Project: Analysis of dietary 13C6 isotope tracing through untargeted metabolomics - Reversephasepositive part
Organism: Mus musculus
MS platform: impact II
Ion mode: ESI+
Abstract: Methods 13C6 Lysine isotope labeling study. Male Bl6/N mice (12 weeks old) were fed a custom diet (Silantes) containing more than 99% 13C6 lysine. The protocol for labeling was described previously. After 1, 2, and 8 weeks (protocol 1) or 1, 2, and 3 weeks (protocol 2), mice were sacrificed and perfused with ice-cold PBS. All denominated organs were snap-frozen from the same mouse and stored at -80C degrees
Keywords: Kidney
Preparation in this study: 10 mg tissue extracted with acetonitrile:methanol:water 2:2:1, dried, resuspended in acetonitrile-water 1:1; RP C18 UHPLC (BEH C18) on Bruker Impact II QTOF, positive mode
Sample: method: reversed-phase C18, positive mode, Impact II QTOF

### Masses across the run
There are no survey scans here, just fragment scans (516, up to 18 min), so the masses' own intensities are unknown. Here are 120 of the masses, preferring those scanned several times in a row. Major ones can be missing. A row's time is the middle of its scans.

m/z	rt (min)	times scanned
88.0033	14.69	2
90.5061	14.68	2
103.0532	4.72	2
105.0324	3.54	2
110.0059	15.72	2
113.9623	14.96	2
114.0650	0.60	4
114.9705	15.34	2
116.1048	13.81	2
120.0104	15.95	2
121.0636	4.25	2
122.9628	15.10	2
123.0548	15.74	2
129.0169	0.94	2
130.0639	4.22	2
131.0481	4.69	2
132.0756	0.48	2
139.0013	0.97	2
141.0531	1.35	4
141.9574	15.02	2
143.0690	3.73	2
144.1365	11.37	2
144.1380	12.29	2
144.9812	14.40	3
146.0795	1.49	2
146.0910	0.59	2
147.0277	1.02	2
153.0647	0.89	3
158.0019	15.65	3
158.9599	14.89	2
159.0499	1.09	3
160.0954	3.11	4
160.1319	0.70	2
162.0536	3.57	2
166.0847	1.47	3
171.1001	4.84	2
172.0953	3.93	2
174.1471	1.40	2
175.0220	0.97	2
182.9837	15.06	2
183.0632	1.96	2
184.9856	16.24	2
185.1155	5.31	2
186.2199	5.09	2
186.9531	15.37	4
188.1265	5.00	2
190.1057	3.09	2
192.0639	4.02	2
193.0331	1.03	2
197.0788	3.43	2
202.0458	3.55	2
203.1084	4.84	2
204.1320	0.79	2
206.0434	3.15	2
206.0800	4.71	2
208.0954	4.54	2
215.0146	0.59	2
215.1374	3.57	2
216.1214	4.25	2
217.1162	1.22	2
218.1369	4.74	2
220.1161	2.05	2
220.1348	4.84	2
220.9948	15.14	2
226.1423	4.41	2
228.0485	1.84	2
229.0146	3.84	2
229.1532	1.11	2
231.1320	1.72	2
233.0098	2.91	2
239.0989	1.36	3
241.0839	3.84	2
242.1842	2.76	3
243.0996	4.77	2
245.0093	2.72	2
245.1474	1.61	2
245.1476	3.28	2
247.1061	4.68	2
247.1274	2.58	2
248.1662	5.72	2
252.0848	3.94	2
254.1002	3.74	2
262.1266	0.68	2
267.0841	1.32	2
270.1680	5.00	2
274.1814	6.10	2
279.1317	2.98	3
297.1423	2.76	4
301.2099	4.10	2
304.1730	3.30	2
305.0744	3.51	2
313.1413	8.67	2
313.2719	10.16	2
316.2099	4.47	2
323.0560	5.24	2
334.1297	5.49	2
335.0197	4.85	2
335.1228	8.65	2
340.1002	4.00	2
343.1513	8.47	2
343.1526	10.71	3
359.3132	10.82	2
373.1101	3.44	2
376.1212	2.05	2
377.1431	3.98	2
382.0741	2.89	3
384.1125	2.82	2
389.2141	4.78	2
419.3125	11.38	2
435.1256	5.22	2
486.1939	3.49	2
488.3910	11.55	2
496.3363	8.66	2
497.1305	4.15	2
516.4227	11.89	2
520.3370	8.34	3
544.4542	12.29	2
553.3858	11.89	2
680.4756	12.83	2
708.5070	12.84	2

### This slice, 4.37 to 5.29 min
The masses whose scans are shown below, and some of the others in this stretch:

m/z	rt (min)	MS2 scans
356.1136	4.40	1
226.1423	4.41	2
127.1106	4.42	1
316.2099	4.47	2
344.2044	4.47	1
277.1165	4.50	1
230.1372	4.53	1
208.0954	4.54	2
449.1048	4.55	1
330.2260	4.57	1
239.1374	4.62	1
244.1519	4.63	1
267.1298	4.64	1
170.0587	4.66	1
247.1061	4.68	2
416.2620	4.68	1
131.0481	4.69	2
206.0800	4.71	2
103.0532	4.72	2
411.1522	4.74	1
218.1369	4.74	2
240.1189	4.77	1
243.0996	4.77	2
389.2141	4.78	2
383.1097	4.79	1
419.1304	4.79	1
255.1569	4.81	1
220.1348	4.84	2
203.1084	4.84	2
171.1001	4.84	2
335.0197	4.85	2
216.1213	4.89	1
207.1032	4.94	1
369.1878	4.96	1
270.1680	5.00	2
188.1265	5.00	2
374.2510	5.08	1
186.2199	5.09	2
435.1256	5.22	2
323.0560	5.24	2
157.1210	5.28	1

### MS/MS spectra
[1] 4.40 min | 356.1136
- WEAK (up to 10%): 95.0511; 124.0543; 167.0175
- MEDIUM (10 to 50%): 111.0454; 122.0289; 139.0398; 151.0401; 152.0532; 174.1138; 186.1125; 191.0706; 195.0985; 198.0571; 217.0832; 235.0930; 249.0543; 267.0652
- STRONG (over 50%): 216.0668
Ion C16H22NO6S+, likely [M+H]+ of C16H21NO6S; structure open.
Annotated peaks: 111.0454: C6H7O2+ | 139.0398: C7H7O3+ | 151.0401: C8H7O3+ | 152.0532: C8H10NS+ | 167.0175: C8H7O2S+ | 174.1138: C8H16NO3+ | 186.1125: C9H16NO3+ | 191.0706: C11H11O3+ | 216.0668: C12H10NO3+

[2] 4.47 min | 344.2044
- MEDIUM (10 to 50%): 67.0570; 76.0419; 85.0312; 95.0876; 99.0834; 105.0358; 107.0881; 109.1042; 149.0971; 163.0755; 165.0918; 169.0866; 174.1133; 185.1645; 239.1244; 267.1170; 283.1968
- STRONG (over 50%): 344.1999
Unassigned.

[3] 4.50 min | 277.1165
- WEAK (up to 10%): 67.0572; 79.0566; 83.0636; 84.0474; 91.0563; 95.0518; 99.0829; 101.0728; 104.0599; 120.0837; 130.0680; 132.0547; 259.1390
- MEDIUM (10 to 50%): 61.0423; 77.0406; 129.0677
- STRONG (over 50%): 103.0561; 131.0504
Best ion formula, uncertain: C14H17N2O4+. This spectrum alone may not be enough to confirm it.
Annotated peaks: 129.0677: C5H9N2O2+ | 131.0504: C9H7O+

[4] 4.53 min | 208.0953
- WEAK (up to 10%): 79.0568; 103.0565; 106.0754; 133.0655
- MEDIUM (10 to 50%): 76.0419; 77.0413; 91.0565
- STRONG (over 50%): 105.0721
Best ion formula, uncertain: C11H14NO3+. This spectrum alone may not be enough to confirm it. Much of the strong signal is not assigned to this ion.

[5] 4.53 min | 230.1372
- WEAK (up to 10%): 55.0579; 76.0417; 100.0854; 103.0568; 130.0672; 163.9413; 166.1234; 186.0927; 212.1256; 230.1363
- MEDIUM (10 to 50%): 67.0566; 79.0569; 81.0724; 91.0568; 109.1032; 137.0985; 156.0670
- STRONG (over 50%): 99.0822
Composition C11H20NO4+; not identified further. This scan alone may not settle the call. Much of the strong signal is not assigned to this ion.

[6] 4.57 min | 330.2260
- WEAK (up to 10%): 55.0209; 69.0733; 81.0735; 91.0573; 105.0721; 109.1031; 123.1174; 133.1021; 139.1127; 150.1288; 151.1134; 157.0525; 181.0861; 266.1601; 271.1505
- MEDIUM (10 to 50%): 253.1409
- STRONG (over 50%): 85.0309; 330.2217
Low-mass fragments fit 150.1288 C10H16N+.

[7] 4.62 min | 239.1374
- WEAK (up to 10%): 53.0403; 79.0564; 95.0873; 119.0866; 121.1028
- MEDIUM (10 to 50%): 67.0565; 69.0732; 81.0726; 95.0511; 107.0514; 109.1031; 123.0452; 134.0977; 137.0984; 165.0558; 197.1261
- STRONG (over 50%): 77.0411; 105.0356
Best ion formula, uncertain: C12H19N2O3+. This spectrum alone may not be enough to confirm it. Much of the strong signal is not assigned to this ion.

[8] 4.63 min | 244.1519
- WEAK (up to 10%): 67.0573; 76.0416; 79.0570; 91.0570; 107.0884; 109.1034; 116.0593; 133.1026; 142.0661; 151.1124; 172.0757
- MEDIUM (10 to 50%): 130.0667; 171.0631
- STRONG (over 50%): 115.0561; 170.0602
Unknown.

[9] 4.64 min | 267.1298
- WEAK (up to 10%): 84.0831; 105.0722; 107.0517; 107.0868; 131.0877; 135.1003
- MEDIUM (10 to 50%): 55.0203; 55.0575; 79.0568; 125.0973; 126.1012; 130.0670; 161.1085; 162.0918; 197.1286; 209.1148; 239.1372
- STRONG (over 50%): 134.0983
Neutral losses: CO to 239.1372. Low-mass fragments fit 134.0983 C9H12N+, 130.0670 C9H8N+.

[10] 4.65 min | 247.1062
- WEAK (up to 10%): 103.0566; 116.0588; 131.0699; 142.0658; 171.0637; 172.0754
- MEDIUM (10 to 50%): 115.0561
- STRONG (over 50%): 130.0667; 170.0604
Composition C13H15N2O3+; not identified further.
Annotated peaks: 130.0667: C9H8N+ | 170.0604: C11H8NO+ (C2H7NO2 lost)

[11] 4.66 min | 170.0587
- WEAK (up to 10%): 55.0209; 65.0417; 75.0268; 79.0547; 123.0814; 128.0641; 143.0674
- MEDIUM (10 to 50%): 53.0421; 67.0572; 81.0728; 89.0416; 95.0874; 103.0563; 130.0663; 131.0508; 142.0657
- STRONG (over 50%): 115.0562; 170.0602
Ion C11H8NO+, likely [M+H]+ of C11H7NO; structure open. Much of the strong signal is not assigned to this ion.

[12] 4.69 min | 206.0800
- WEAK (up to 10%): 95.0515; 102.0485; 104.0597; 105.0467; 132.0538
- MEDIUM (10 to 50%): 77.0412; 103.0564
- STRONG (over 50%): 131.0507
Best ion formula, uncertain: C11H12NO3+. This spectrum alone may not be enough to confirm it.
Annotated peaks: 131.0507: C9H7O+ (C2H5NO2 lost)

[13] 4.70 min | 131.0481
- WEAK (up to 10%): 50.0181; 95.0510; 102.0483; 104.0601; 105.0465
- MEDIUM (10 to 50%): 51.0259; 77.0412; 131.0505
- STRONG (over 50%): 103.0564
Best ion formula, uncertain: C9H7O+. This spectrum alone may not be enough to confirm it.

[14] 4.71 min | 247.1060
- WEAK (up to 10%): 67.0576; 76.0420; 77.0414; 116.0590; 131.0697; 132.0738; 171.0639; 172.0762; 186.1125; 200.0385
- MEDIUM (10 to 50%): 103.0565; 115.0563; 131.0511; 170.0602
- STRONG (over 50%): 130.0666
[M+H]+ of C13H14N2O3; best candidate, uncertain: N-Acetyltryptophan, CC(=O)NC(Cc1c[nH]c2ccccc12)C(=O)O. This scan alone may not settle the call.
Annotated peaks: 130.0666: C9H8N+ | 170.0602: C11H8NO+ (C2H7NO2 lost) | 172.0762: C11H10NO+ (C2H5NO2 lost)
Ranked candidates for C13H14N2O3 [M+H]+: 0.69 N-Acetyltryptophan, CC(=O)NC(Cc1c[nH]c2ccccc12)C(=O)O | 0.31 none of these

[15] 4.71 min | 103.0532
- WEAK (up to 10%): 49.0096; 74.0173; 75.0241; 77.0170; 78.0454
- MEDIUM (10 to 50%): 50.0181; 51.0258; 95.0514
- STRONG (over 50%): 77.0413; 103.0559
Best ion formula, uncertain: C8H7+. Possibly formed in the source. Much of the strong signal is not assigned to this ion.

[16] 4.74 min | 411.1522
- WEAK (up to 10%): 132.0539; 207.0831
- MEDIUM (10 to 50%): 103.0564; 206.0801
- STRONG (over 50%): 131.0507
Ion C22H23N2O6+, likely [M+H]+ of C22H22N2O6; structure open.
Annotated peaks: 131.0507: C9H7O+

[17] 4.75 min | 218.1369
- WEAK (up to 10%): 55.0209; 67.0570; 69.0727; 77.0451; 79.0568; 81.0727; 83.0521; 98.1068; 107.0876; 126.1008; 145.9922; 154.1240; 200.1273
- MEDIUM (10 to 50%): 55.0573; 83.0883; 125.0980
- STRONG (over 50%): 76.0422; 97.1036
Best ion formula, uncertain: C10H20NO4+. This spectrum alone may not be enough to confirm it. Much of the strong signal is not assigned to this ion.

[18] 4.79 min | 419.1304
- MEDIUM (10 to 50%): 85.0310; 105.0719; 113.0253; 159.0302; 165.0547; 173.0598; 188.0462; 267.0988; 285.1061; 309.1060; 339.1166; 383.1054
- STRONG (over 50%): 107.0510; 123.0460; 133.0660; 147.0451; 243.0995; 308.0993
Best ion formula, uncertain: C21H23O9+. This spectrum alone may not be enough to confirm it. Much of the strong signal is not assigned to this ion.

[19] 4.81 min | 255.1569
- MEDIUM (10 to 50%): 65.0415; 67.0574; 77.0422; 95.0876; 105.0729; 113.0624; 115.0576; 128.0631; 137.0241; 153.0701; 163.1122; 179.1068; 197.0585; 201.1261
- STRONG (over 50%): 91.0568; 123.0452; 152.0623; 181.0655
Best ion formula, uncertain: C14H23O4+.

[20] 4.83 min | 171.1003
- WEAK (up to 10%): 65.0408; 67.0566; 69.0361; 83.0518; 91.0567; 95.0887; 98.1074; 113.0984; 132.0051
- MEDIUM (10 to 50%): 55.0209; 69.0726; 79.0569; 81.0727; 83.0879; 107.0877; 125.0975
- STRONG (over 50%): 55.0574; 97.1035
Neutral losses: CH2O2 to 125.0975.

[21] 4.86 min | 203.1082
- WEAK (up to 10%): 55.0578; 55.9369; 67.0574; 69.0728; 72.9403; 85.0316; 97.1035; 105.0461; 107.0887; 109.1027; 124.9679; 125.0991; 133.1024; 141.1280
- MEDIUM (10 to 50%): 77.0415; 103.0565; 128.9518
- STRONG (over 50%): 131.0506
Best ion formula, uncertain: C10H19O2S+. This ion alone may not settle the call. Much of the strong signal is not assigned to this ion.

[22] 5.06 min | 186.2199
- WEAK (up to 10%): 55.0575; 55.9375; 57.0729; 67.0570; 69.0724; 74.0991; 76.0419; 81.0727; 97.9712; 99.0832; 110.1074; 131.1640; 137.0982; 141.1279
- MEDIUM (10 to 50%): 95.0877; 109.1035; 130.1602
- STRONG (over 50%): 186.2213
Composition C12H28N+; not identified further.

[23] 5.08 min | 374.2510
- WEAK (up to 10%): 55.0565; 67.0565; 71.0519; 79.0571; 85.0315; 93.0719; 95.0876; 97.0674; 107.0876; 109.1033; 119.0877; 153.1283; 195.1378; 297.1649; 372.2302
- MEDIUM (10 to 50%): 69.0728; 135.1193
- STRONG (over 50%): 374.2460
Not annotated.

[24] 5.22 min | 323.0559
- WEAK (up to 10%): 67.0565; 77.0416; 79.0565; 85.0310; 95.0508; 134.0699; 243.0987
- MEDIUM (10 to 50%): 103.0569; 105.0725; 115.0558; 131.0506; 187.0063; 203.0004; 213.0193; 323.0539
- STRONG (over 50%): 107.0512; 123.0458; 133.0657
Ion C15H15O6S+, likely [M+H]+ of C15H14O6S; structure open.
Annotated peaks: 77.0416: C3H9S+ | 95.0508: C6H7O+ | 115.0558: C9H7+ | 123.0458: C7H7O2+ | 131.0506: C9H7O+ | 133.0657: C9H9O+ | 187.0063: C7H7O4S+
Ranked candidates for C15H14O6S [M+H]+: 0.31 O=S(=O)(O)Oc1ccc(C2COc3cc(O)ccc3C2)cc1 | 0.69 none of these

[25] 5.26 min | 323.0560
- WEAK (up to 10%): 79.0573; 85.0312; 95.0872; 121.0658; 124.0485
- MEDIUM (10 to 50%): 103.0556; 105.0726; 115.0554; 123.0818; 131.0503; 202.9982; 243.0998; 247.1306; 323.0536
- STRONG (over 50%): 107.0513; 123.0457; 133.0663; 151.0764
Best ion formula, uncertain: C15H15O6S+.
Annotated peaks: 95.0872: C7H11+ | 103.0556: C8H7+ | 115.0554: C9H7+ | 121.0658: C8H9O+ | 123.0457: C7H7O2+ | 123.0818: C8H11O+ | 131.0503: C9H7O+ | 133.0663: C9H9O+ | 151.0764: C9H11O2+
Ranked candidates for C15H14O6S [M+H]+: 0.15 O=S(=O)(O)Oc1ccc(C2COc3cc(O)ccc3C2)cc1 | 0.85 none of these

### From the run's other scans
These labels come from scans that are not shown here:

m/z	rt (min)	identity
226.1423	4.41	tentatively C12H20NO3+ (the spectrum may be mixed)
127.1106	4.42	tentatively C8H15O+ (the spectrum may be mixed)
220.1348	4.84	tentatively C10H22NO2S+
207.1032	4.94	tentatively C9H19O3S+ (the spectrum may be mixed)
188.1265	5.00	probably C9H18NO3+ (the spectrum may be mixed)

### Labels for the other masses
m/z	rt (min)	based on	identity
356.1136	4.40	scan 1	probably C16H21NO6S [M+H]+
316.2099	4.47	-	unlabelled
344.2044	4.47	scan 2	unlabelled
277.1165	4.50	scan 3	tentatively C14H17N2O4+
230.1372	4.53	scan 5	probably C11H20NO4+ (the spectrum may be mixed)
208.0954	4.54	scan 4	tentatively C11H14NO3+ (the spectrum may be mixed)
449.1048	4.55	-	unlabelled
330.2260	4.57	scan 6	unlabelled
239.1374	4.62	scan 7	tentatively C12H19N2O3+ (the spectrum may be mixed)
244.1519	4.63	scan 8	unlabelled
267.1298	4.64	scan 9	unlabelled
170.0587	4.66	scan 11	probably C11H7NO [M+H]+ (the spectrum may be mixed)
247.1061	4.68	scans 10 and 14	tentatively N-Acetyltryptophan, C13H14N2O3 [M+H]+
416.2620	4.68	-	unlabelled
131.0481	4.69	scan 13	tentatively C9H7O+
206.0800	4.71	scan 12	tentatively C11H12NO3+
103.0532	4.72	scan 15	tentatively C8H7+ (the spectrum may be mixed)
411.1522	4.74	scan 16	probably C22H22N2O6 [M+H]+
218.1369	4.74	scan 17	tentatively C10H20NO4+ (the spectrum may be mixed)
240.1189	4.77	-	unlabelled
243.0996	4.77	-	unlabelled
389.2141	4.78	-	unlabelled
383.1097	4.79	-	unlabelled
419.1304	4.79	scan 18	tentatively C21H23O9+ (the spectrum may be mixed)
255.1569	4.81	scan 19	tentatively C14H23O4+
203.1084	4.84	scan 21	tentatively C10H19O2S+ (the spectrum may be mixed)
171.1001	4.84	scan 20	unlabelled
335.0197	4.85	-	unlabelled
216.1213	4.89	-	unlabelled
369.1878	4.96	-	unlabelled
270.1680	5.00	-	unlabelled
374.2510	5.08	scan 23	unlabelled
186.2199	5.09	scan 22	probably C12H28N+
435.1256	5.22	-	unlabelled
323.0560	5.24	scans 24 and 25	probably C15H14O6S [M+H]+
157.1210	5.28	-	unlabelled